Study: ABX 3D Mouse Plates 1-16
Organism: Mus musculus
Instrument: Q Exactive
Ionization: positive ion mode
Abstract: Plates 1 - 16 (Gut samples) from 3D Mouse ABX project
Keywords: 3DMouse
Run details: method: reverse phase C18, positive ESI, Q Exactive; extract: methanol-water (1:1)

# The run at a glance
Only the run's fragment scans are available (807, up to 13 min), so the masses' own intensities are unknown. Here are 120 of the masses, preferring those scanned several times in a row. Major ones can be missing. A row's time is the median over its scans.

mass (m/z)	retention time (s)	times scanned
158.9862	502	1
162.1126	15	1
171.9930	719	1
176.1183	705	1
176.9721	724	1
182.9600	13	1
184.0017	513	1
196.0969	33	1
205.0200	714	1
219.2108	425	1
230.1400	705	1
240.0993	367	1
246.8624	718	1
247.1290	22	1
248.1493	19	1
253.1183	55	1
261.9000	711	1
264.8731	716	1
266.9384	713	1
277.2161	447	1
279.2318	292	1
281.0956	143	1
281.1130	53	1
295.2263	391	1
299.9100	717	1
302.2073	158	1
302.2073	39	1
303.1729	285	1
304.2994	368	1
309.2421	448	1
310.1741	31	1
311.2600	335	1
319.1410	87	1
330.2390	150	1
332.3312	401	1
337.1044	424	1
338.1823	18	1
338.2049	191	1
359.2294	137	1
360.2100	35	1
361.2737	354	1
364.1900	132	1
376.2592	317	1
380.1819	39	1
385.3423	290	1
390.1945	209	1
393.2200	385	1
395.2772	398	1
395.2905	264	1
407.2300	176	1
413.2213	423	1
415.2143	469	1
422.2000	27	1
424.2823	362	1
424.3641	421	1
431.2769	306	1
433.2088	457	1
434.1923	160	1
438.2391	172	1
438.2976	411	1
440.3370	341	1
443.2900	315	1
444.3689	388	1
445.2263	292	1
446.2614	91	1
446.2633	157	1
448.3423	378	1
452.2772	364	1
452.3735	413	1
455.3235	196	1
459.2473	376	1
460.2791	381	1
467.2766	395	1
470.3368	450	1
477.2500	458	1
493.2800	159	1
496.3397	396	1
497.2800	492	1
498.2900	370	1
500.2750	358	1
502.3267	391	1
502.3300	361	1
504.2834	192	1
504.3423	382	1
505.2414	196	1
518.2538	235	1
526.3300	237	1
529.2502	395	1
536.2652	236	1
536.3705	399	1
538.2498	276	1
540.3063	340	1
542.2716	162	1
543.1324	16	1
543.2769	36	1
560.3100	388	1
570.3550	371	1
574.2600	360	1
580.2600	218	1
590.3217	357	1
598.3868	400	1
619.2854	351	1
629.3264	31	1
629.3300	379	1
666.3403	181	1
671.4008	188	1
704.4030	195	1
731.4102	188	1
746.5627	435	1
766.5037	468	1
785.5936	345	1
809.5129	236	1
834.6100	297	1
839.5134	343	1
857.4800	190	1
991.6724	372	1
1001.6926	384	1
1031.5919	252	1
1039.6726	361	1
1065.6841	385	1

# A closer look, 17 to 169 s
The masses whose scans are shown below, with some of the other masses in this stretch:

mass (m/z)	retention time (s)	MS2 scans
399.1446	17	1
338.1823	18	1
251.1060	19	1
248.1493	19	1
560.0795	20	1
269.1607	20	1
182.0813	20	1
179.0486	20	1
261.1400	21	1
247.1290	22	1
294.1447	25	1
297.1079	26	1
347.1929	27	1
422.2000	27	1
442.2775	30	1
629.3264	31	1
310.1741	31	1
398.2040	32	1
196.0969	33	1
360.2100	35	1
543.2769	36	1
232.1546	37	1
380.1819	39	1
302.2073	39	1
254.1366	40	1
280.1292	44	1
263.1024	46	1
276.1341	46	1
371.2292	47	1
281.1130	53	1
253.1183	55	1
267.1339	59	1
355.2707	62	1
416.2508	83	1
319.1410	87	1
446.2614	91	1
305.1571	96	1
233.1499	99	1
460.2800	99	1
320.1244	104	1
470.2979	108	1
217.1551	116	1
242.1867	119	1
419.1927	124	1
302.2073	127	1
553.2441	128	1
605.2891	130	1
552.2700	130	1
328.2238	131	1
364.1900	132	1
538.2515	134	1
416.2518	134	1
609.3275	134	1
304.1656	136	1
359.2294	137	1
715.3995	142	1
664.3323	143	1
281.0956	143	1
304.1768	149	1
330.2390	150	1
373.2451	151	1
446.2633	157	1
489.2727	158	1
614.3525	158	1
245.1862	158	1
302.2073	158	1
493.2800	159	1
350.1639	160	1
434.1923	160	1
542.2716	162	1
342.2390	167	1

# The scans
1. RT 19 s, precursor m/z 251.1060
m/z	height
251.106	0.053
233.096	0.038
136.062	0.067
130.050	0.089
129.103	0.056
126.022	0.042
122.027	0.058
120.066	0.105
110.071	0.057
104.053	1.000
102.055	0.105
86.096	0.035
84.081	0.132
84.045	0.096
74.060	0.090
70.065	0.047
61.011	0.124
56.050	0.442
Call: Level 3: related to the [M+H]+ ion of met-val, CSCCC(N)C(=O)NC(C(=O)O)C(C)C, with +O -CH2 (+1.9793 Da). Formula C9H18N2O4S, [M+H]+. Treat the relationship as a lead only.
Peak assignments:
  m/z 56.050 C3H6N+
  m/z 61.011 C2H5S+
  m/z 70.065 C4H8N+
  m/z 74.060 C3H8NO+
  m/z 84.045 C4H6NO+
  m/z 84.081 C5H10N+
  m/z 86.096 C5H12N+
  m/z 104.053 C4H10NS+
  m/z 120.066 C4H10NO3+
  m/z 129.103 C6H13N2O+
  m/z 251.106 precursor

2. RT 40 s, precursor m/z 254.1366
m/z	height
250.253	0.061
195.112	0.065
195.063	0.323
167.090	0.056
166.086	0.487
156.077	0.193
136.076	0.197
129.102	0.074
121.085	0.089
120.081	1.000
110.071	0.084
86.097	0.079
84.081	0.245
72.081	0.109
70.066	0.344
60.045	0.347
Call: Tentatively the lipid CAR 4:0 (C11H21NO4, [M+Na]+). This ion alone may not settle the call.
Peak assignments:
  m/z 60.045 C2H6NO+
  m/z 70.066 C4H8N+
  m/z 72.081 C4H10N+
  m/z 84.081 C5H10N+
  m/z 86.097 C5H12N+
  m/z 120.081 C8H10N+
  m/z 136.076 C8H10NO+
  m/z 166.086 C9H12NO2+
  m/z 195.063 C8H12NaO4+ (loss of C3H9N)

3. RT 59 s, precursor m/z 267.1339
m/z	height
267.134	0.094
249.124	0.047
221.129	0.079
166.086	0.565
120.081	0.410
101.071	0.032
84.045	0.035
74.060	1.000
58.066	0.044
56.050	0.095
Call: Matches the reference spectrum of H-Thr-Phe-OH. Formula C13H18N2O4, ion [M+H]+, structure CC(O)C(N)C(=O)NC(Cc1ccccc1)C(=O)O. (Carboxylic acids and derivatives).
Peak assignments:
  m/z 56.050 C3H6N+
  m/z 58.066 C3H8N+
  m/z 74.060 C3H8NO+
  m/z 84.045 C4H6NO+
  m/z 101.071 C4H9N2O+
  m/z 120.081 C8H10N+ phenylalanine immonium
  m/z 166.086 C9H12NO2+
  m/z 221.129 C12H17N2O2+ (loss of CH2O2)
  m/z 249.124 C13H17N2O3+ (loss of H2O)
  m/z 267.134 precursor

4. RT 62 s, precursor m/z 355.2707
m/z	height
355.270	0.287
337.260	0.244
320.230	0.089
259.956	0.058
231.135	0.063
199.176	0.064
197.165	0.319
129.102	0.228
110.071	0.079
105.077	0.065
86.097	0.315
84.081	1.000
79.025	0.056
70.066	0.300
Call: Ion formula C18H35N4O3+; adduct and structure open.
Peak assignments:
  m/z 70.066 C4H8N+
  m/z 84.081 C5H10N+
  m/z 86.097 C5H12N+
  m/z 110.071 C5H8N3+
  m/z 129.102 C6H13N2O+
  m/z 197.165 C11H21N2O+
  m/z 337.260 C18H33N4O2+ (loss of H2O)
  m/z 355.270 precursor

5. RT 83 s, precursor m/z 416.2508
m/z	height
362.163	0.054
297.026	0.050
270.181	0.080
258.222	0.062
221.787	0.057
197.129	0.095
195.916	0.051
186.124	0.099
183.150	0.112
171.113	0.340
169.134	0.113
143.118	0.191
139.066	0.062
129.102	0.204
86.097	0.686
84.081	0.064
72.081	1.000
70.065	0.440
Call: C18H34N5O6+; most likely C18H33N5O6 as [M+H]+. No structure assigned.
Peak assignments:
  m/z 70.065 C4H8N+
  m/z 72.081 C4H10N+
  m/z 84.081 C5H10N+
  m/z 86.097 C5H12N+
  m/z 129.102 C6H13N2O+
  m/z 143.118 C7H15N2O+
  m/z 169.134 C9H17N2O+
  m/z 171.113 C8H15N2O2+
  m/z 183.150 C10H19N2O+
  m/z 186.124 C8H16N3O2+
  m/z 197.129 C10H17N2O2+
  m/z 270.181 C13H24N3O3+

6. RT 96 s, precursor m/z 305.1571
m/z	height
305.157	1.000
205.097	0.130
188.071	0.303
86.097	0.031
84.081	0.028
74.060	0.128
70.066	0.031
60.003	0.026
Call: Fragments with one fitting formula: 86.097 C5H12N+, 84.081 C5H10N+, 74.060 C3H8NO+, 70.066 C4H8N+.

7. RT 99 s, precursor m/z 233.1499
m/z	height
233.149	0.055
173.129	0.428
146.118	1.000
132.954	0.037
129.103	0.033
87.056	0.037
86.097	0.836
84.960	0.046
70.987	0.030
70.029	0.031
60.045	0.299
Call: C10H21N2O4+; most likely C10H20N2O4 as [M+H]+. No structure assigned. Class: Carboxylic acids and derivatives.
Ranked candidates for C10H20N2O4 [M+H]+:
  CCC(C)C(NC(=O)C(N)CO)C(=O)OC (in silico) 12%
  not listed 88%
Peak assignments:
  m/z 60.045 C2H6NO+
  m/z 86.097 C5H12N+
  m/z 146.118 C7H16NO2+ (loss of C3H5NO2)
  m/z 173.129 C8H17N2O2+ (loss of C2H4O2)
  m/z 233.149 precursor

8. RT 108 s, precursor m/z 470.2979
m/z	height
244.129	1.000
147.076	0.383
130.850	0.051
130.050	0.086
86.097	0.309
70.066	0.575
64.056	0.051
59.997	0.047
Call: Ion formula C22H40N5O6+; adduct and structure open.
Peak assignments:
  m/z 70.066 C4H8N+
  m/z 86.097 C5H12N+
  m/z 130.050 C5H8NO3+
  m/z 147.076 C5H11N2O3+
  m/z 244.129 C10H18N3O4+

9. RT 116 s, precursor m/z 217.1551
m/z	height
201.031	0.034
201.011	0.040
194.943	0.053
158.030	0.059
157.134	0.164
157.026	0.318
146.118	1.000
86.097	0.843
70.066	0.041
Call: C10H21N2O3+; most likely C10H20N2O3 as [M+H]+. No structure assigned. Class: Carboxylic acids and derivatives.
Peak assignments:
  m/z 70.066 C4H8N+
  m/z 86.097 C5H12N+
  m/z 146.118 C7H16NO2+ (loss of C3H5NO)
  m/z 157.134 C8H17N2O+ (loss of C2H4O2)

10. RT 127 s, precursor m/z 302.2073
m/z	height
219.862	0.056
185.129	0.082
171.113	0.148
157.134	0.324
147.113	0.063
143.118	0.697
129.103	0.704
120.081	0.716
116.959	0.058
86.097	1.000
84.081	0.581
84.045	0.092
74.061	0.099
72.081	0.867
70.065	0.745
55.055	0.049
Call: C14H28N3O4+; most likely C14H27N3O4 as [M+H]+. No structure assigned.
Peak assignments:
  m/z 55.055 C4H7+
  m/z 70.065 C4H8N+
  m/z 72.081 C4H10N+
  m/z 74.061 C3H8NO+
  m/z 84.045 C4H6NO+
  m/z 84.081 C5H10N+
  m/z 86.097 C5H12N+
  m/z 120.081 C8H10N+
  m/z 129.103 C6H13N2O+
  m/z 143.118 C7H15N2O+
  m/z 147.113 C6H15N2O2+
  m/z 157.134 C8H17N2O+
  m/z 171.113 C8H15N2O2+
  m/z 185.129 C9H17N2O2+

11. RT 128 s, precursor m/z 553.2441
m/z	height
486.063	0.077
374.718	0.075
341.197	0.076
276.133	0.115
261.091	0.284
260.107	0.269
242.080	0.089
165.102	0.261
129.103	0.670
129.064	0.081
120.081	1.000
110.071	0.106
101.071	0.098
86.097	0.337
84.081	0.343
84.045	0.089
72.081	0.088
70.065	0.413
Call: C24H37N6O7S+; most likely C24H36N6O7S as [M+H]+. No structure assigned.
Ranked candidates for C24H36N6O7S [M+H]+:
  CSCCC(NC(=O)C(CCC(N)=O)NC(=O)C(CCC(N)=O)NC(=O)C(N)Cc1ccccc1)C(=O)O (in silico) 21%
  not listed 79%
Peak assignments:
  m/z 70.065 C4H8N+
  m/z 72.081 C4H10N+
  m/z 84.045 C4H6NO+
  m/z 84.081 C5H10N+
  m/z 86.097 C5H12N+
  m/z 101.071 C4H9N2O+
  m/z 110.071 C5H8N3+
  m/z 120.081 C8H10N+
  m/z 129.103 C6H13N2O+
  m/z 165.102 C9H13N2O+
  m/z 242.080 C6H16N3O5S+
  m/z 276.133 C12H16N6O2+•

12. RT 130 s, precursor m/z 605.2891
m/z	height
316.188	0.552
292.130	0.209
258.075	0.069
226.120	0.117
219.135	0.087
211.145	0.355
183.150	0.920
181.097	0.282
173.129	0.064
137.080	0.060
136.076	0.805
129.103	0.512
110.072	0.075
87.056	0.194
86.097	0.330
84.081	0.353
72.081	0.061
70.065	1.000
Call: Ion formula probably C26H42N6NaO9+. This ion alone may not settle the call.
Peak assignments:
  m/z 70.065 C4H8N+
  m/z 72.081 C4H10N+
  m/z 84.081 C5H10N+
  m/z 86.097 C5H12N+
  m/z 87.056 C3H7N2O+
  m/z 110.072 C5H8N3+
  m/z 129.103 C6H13N2O+
  m/z 136.076 C8H10NO+
  m/z 181.097 C9H13N2O2+
  m/z 183.150 C10H19N2O+
  m/z 211.145 C11H19N2O2+
  m/z 292.130 C14H18N3O4+
  m/z 316.188 C17H27NNaO3+

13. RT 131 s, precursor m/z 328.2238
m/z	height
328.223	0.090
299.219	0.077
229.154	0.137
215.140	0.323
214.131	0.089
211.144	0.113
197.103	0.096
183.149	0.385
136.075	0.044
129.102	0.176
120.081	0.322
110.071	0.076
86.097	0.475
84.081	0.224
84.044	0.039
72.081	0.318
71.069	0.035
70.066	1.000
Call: C16H30N3O4+; most likely C16H29N3O4 as [M+H]+. No structure assigned.
Peak assignments:
  m/z 70.066 C4H8N+
  m/z 72.081 C4H10N+
  m/z 84.081 C5H10N+
  m/z 86.097 C5H12N+
  m/z 110.071 C5H8N3+
  m/z 120.081 C8H10N+
  m/z 129.102 C6H13N2O+
  m/z 136.075 C8H10NO+
  m/z 183.149 C10H19N2O+
  m/z 211.144 C11H19N2O2+
  m/z 215.140 C10H19N2O3+
  m/z 229.154 C11H21N2O3+ (loss of C5H9NO)
  m/z 328.223 precursor

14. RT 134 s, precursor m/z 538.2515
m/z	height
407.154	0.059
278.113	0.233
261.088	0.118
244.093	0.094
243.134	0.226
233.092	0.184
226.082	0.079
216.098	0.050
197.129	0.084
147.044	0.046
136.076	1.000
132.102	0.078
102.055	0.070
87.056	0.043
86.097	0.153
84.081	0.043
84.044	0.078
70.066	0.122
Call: C24H36N5O9+; most likely C24H35N5O9 as [M+H]+. No structure assigned. Class: Polypeptides.
Ranked candidates for C24H35N5O9 [M+H]+:
  CC(C)CC(NC(=O)C(CCC(=O)O)NC(=O)C(CC(N)=O)NC(=O)C(N)Cc1ccc(O)cc1)C(=O)O (in silico) 7%
  CCC(C)C(NC(=O)C(CCC(=O)O)NC(=O)C(CC(N)=O)NC(=O)C(N)Cc1ccc(O)cc1)C(=O)O (in silico) 7%
  not listed 86%
Peak assignments:
  m/z 70.066 C4H8N+
  m/z 84.044 C4H6NO+
  m/z 84.081 C5H10N+
  m/z 86.097 C5H12N+
  m/z 87.056 C3H7N2O+
  m/z 102.055 C4H8NO2+
  m/z 132.102 C6H14NO2+
  m/z 136.076 C8H10NO+
  m/z 147.044 C9H7O2+
  m/z 197.129 C10H17N2O2+
  m/z 216.098 C8H14N3O4+
  m/z 226.082 C9H12N3O4+
  m/z 233.092 C12H13N2O3+
  m/z 243.134 C11H19N2O4+
  m/z 244.093 C9H14N3O5+
  m/z 261.088 C13H13N2O4+
  m/z 278.113 C13H16N3O4+

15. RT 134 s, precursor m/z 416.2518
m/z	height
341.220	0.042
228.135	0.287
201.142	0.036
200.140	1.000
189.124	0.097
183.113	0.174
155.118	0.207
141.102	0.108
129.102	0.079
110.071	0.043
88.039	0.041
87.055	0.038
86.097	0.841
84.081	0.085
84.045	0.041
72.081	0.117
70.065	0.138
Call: C18H34N5O6+; most likely C18H33N5O6 as [M+H]+. No structure assigned. Class: Polypeptides.
Peak assignments:
  m/z 70.065 C4H8N+
  m/z 72.081 C4H10N+
  m/z 84.045 C4H6NO+
  m/z 84.081 C5H10N+
  m/z 86.097 C5H12N+
  m/z 88.039 C3H6NO2+
  m/z 110.071 C5H8N3+
  m/z 129.102 C6H13N2O+
  m/z 141.102 C7H13N2O+
  m/z 155.118 C8H15N2O+
  m/z 183.113 C9H15N2O2+
  m/z 189.124 C8H17N2O3+
  m/z 200.140 C9H18N3O2+
  m/z 228.135 C10H18N3O3+

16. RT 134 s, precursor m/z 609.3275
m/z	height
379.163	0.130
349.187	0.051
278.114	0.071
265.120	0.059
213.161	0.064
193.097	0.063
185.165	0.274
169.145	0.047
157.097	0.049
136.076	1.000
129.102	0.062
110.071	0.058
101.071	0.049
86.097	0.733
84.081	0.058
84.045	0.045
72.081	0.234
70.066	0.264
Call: Fragments with one fitting formula: 136.076 C8H10NO+, 129.102 C6H13N2O+, 110.071 C5H8N3+, 86.097 C5H12N+, 84.081 C5H10N+, 72.081 C4H10N+, 70.066 C4H8N+.

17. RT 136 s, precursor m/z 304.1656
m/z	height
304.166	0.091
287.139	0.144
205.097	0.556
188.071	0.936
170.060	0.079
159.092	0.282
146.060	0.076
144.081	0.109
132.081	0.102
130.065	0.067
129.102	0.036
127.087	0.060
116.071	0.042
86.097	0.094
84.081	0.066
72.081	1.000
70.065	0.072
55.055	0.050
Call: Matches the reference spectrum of Val-trp. Formula C16H21N3O3, ion [M+H]+, structure CC(C)C(N)C(=O)NC(Cc1c[nH]c2ccccc12)C(=O)O. Class: Carboxylic acids and derivatives.
Peak assignments:
  m/z 55.055 C4H7+
  m/z 70.065 C4H8N+
  m/z 72.081 C4H10N+ valine immonium
  m/z 84.081 C5H10N+
  m/z 86.097 C5H12N+
  m/z 116.071 C5H10NO2+
  m/z 127.087 C6H11N2O+
  m/z 129.102 C6H13N2O+
  m/z 130.065 C9H8N+ indolylmethyl (quinolinium)
  m/z 132.081 C9H10N+
  m/z 144.081 C10H10N+
  m/z 146.060 C9H8NO+
  m/z 159.092 C10H11N2+ tryptophan immonium
  m/z 170.060 C11H8NO+
  m/z 188.071 C11H10NO2+
  m/z 205.097 C11H13N2O2+ (loss of C5H9NO)
  m/z 287.139 C16H19N2O3+ (loss of NH3)
  m/z 304.166 precursor

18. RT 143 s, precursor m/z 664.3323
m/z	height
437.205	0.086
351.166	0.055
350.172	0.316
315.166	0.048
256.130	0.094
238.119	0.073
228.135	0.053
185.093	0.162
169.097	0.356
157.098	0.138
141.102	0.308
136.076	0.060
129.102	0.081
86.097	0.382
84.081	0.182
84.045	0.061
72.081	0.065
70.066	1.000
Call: C30H46N7O10+; most likely C30H45N7O10 as [M+H]+. No structure assigned. Class: Polypeptides.
Ranked candidates for C30H45N7O10 [M+H]+:
  CC(C)CC(N)C(=O)NC(CC(N)=O)C(=O)NC(CO)C(=O)N1CCCC1C(=O)NC(C)C(=O)NC(Cc1ccc(O)cc1)C(=O)O (in silico) 17%
  not listed 83%
Peak assignments:
  m/z 70.066 C4H8N+
  m/z 72.081 C4H10N+
  m/z 84.045 C4H6NO+
  m/z 84.081 C5H10N+
  m/z 86.097 C5H12N+
  m/z 129.102 C6H13N2O+
  m/z 136.076 C8H10NO+
  m/z 141.102 C7H13N2O+
  m/z 157.098 C7H13N2O2+
  m/z 169.097 C8H13N2O2+
  m/z 185.093 C8H13N2O3+
  m/z 228.135 C10H18N3O3+
  m/z 238.119 C11H16N3O3+
  m/z 437.205 C20H29N4O7+

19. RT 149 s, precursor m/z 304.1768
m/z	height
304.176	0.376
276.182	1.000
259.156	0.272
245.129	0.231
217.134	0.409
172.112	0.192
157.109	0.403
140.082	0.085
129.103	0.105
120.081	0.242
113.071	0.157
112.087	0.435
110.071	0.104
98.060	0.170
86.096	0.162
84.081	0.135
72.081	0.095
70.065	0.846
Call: Tentatively N=C(N)NCCCC1NC(=O)C(Cc2ccccc2)NC1=O or a related isomer (C15H21N5O2, [M+H]+).
Peak assignments:
  m/z 70.065 C4H8N+
  m/z 72.081 C4H10N+
  m/z 84.081 C5H10N+
  m/z 86.096 C5H12N+
  m/z 98.060 C5H8NO+
  m/z 110.071 C5H8N3+
  m/z 112.087 C5H10N3+
  m/z 113.071 C5H9N2O+
  m/z 120.081 C8H10N+
  m/z 129.103 C6H13N2O+
  m/z 140.082 C6H10N3O+
  m/z 157.109 C6H13N4O+
  m/z 172.112 C12H14N+
  m/z 217.134 C13H17N2O+ (loss of C2H5N3O)
  m/z 245.129 C14H17N2O2+ (loss of CH5N3)
  m/z 259.156 C14H19N4O+ (loss of CH3NO)
  m/z 276.182 C14H22N5O+ (loss of CO)
  m/z 304.176 precursor

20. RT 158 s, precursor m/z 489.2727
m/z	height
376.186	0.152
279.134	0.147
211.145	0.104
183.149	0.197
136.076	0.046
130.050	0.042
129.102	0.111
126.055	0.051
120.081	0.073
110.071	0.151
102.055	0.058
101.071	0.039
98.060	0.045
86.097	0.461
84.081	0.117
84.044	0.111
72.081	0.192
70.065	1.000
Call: C25H37N4O6+; most likely C25H36N4O6 as [M+H]+. No structure assigned.
Ranked candidates for C25H36N4O6 [M+H]+:
  CCC(C)C(N)C(=O)N1CCCC1C(=O)N1CCCC1C(=O)NC(Cc1ccc(O)cc1)C(=O)O (in silico) 9%
  CC(C)CC(N)C(=O)N1CCCC1C(=O)N1CCCC1C(=O)NC(Cc1ccc(O)cc1)C(=O)O (in silico) 7%
  not listed 84%
Peak assignments:
  m/z 70.065 C4H8N+
  m/z 72.081 C4H10N+
  m/z 84.044 C4H6NO+
  m/z 84.081 C5H10N+
  m/z 86.097 C5H12N+
  m/z 98.060 C5H8NO+
  m/z 102.055 C4H8NO2+
  m/z 110.071 C5H8N3+
  m/z 120.081 C8H10N+
  m/z 126.055 C6H8NO2+
  m/z 129.102 C6H13N2O+
  m/z 130.050 C5H8NO3+
  m/z 136.076 C8H10NO+
  m/z 183.149 C10H19N2O+
  m/z 211.145 C11H19N2O2+
  m/z 279.134 C14H19N2O4+
  m/z 376.186 C19H26N3O5+

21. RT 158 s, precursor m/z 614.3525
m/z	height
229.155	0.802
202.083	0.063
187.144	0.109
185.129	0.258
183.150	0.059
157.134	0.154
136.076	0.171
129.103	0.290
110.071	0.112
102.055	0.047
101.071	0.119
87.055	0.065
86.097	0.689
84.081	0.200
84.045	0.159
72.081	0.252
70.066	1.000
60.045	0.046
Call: C27H48N7O9+; most likely C27H47N7O9 as [M+H]+. No structure assigned. Class: Polypeptides.
Peak assignments:
  m/z 60.045 C2H6NO+
  m/z 70.066 C4H8N+
  m/z 72.081 C4H10N+
  m/z 84.045 C4H6NO+
  m/z 84.081 C5H10N+
  m/z 86.097 C5H12N+
  m/z 87.055 C3H7N2O+
  m/z 101.071 C4H9N2O+
  m/z 102.055 C4H8NO2+
  m/z 110.071 C5H8N3+
  m/z 129.103 C6H13N2O+
  m/z 136.076 C8H10NO+
  m/z 157.134 C8H17N2O+
  m/z 183.150 C10H19N2O+
  m/z 185.129 C9H17N2O2+
  m/z 187.144 C9H19N2O2+
  m/z 202.083 C7H12N3O4+
  m/z 229.155 C11H21N2O3+

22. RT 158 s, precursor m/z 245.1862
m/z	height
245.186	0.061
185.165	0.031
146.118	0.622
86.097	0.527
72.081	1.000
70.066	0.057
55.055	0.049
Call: C12H25N2O3+; most likely C12H24N2O3 as [M+H]+. No structure assigned. Class: Carboxylic acids and derivatives.
Peak assignments:
  m/z 55.055 C4H7+
  m/z 70.066 C4H8N+
  m/z 72.081 C4H10N+
  m/z 86.097 C5H12N+
  m/z 146.118 C7H16NO2+ (loss of C5H9NO)
  m/z 245.186 precursor

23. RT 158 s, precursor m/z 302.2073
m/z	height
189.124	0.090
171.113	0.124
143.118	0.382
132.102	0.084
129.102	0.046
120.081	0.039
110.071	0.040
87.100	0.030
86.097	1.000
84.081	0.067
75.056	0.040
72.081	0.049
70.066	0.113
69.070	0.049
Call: C14H28N3O4+; most likely C14H27N3O4 as [M+H]+. No structure assigned.
Peak assignments:
  m/z 69.070 C5H9+
  m/z 70.066 C4H8N+
  m/z 72.081 C4H10N+
  m/z 75.056 C2H7N2O+
  m/z 84.081 C5H10N+
  m/z 86.097 C5H12N+
  m/z 129.102 C6H13N2O+
  m/z 132.102 C6H14NO2+
  m/z 143.118 C7H15N2O+
  m/z 171.113 C8H15N2O2+
  m/z 189.124 C8H17N2O3+

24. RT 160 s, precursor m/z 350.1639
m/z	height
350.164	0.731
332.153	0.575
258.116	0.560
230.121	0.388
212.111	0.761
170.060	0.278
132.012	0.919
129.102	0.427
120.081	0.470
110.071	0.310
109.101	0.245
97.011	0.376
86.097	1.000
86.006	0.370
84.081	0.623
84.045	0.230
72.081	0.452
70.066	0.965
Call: C15H28NO6S+; most likely C15H27NO6S as [M+H]+. No structure assigned.
Ranked candidates for C15H27NO6S [M+H]+:
  O=C(CCCCCCCC1NC(C(=O)O)CS1)OCC(O)CO (in silico) 21%
  not listed 79%
Peak assignments:
  m/z 70.066 C4H8N+
  m/z 72.081 C4H10N+
  m/z 84.045 C4H6NO+
  m/z 84.081 C5H10N+
  m/z 86.006 C3H4NS+
  m/z 86.097 C5H12N+
  m/z 97.011 C5H5S+
  m/z 109.101 C8H13+
  m/z 120.081 C8H10N+
  m/z 132.012 C4H6NO2S+
  m/z 170.060 C11H8NO+
  m/z 212.111 C11H18NOS+
  m/z 230.121 C11H20NO2S+
  m/z 258.116 C12H20NO3S+ (loss of C3H8O3)
  m/z 332.153 C15H26NO5S+ (loss of H2O)
  m/z 350.164 precursor

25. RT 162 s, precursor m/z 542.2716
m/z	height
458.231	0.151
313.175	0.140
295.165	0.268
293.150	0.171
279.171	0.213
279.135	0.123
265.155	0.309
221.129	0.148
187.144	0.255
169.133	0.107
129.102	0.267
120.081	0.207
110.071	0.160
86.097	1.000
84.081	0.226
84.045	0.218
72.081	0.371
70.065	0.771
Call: C25H40N3O10+; most likely C25H39N3O10 as [M+H]+. No structure assigned. Class: Carboxylic acids and derivatives.
Ranked candidates for C25H39N3O10 [M+H]+:
  CCC(C)C(NC(=O)C(NCC(=O)C(O)C(O)C(O)CO)C(C)O)C(=O)NC(Cc1ccccc1)C(=O)O (in silico) 17%
  not listed 83%
Peak assignments:
  m/z 70.065 C4H8N+
  m/z 72.081 C4H10N+
  m/z 84.045 C4H6NO+
  m/z 84.081 C5H10N+
  m/z 86.097 C5H12N+
  m/z 110.071 C5H8N3+
  m/z 120.081 C8H10N+
  m/z 129.102 C6H13N2O+
  m/z 169.133 C9H17N2O+
  m/z 187.144 C9H19N2O2+
  m/z 221.129 C12H17N2O2+
  m/z 265.155 C14H21N2O3+
  m/z 279.135 C14H19N2O4+
  m/z 279.171 C15H23N2O3+
  m/z 293.150 C15H21N2O4+
  m/z 295.165 C15H23N2O4+
  m/z 313.175 C15H25N2O5+
  m/z 458.231 C24H32N3O6+

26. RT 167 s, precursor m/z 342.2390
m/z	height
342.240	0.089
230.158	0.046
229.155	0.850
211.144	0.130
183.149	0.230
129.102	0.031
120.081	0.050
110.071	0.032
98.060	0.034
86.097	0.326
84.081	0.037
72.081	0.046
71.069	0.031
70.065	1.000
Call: diprotin A, C17H31N3O4, [M+H]+, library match (level 2). SMILES CCC(C)C(N)C(=O)N1CCCC1C(=O)NC(C(=O)O)C(C)CC No standard was run, so an isomer is possible. Compound class: Organic acids and derivatives / Carboxylic acids and derivatives.
Peak assignments:
  m/z 70.065 C4H8N+
  m/z 72.081 C4H10N+
  m/z 84.081 C5H10N+
  m/z 86.097 C5H12N+
  m/z 98.060 C5H8NO+
  m/z 129.102 C6H13N2O+
  m/z 183.149 C10H19N2O+
  m/z 211.144 C11H19N2O2+
  m/z 229.155 C11H21N2O3+
  m/z 342.240 precursor

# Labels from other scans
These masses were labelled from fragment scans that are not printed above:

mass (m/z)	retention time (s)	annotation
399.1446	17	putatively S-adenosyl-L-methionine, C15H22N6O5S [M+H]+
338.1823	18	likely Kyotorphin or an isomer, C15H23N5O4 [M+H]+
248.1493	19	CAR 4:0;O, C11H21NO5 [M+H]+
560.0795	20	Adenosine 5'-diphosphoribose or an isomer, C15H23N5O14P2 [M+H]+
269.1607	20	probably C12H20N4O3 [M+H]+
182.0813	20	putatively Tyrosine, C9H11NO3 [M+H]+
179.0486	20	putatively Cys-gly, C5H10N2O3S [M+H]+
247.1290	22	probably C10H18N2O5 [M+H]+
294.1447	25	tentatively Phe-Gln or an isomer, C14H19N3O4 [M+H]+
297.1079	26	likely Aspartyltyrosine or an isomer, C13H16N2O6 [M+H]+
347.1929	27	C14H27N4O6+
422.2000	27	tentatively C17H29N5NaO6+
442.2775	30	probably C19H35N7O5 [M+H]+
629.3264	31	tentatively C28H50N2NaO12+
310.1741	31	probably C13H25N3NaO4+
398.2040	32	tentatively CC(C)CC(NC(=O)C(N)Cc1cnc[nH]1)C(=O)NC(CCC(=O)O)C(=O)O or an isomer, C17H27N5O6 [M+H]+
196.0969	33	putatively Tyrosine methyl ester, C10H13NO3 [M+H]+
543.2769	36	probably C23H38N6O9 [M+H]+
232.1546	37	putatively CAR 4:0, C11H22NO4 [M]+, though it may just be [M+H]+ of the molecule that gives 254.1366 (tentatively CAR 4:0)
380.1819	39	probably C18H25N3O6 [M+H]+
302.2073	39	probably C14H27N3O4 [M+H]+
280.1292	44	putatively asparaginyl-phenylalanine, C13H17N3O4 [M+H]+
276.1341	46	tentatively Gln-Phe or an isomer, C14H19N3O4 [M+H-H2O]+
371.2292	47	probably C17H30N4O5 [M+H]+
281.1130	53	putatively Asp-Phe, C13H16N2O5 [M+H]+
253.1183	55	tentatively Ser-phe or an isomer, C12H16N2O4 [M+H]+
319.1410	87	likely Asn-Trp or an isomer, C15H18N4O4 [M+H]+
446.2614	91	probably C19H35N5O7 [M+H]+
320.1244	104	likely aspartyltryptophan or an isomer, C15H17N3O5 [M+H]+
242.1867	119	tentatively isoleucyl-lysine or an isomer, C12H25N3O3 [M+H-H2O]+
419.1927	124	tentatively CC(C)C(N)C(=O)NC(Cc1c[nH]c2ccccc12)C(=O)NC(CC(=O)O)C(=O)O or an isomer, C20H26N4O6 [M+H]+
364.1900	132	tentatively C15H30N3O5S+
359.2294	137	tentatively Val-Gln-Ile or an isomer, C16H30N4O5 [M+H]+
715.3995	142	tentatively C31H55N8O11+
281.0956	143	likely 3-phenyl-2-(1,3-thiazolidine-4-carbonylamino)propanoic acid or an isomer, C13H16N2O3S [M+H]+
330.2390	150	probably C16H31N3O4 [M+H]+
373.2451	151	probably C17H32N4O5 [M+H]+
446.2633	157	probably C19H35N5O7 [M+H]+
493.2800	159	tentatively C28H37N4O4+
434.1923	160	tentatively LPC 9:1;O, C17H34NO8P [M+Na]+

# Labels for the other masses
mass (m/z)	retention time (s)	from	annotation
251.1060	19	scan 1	probably C9H18N2O4S [M+H]+
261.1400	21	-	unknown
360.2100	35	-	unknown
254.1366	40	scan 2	tentatively CAR 4:0, C11H21NO4 [M+Na]+
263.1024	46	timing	probably [M+H-NH3]+ of the molecule that gives 280.1292 (putatively asparaginyl-phenylalanine)
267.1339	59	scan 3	putatively H-Thr-Phe-OH, C13H18N2O4 [M+H]+
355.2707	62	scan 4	C18H35N4O3+
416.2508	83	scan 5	probably C18H33N5O6 [M+H]+
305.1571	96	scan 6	unknown
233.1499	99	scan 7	probably C10H20N2O4 [M+H]+
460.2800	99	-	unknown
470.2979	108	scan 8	C22H40N5O6+
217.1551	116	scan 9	probably C10H20N2O3 [M+H]+
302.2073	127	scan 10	probably C14H27N3O4 [M+H]+
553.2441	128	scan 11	probably C24H36N6O7S [M+H]+
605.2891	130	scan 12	tentatively C26H42N6NaO9+
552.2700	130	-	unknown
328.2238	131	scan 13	probably C16H29N3O4 [M+H]+
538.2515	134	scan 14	probably C24H35N5O9 [M+H]+
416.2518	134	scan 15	probably C18H33N5O6 [M+H]+
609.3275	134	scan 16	unknown
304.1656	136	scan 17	putatively Val-trp, C16H21N3O3 [M+H]+
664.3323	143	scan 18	probably C30H45N7O10 [M+H]+
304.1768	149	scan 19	tentatively N=C(N)NCCCC1NC(=O)C(Cc2ccccc2)NC1=O or an isomer, C15H21N5O2 [M+H]+
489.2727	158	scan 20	probably C25H36N4O6 [M+H]+
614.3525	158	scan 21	probably C27H47N7O9 [M+H]+
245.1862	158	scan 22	probably C12H24N2O3 [M+H]+
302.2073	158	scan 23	probably C14H27N3O4 [M+H]+
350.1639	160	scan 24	probably C15H27NO6S [M+H]+
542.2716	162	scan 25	probably C25H39N3O10 [M+H]+
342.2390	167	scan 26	putatively diprotin A or an isomer, C17H31N3O4 [M+H]+

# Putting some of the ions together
- At 44 s, 2 masses probably come from one molecule, putatively asparaginyl-phenylalanine (C13H17N3O4): 280.1292 [M+H]+ and 263.1024 [M+H-NH3]+.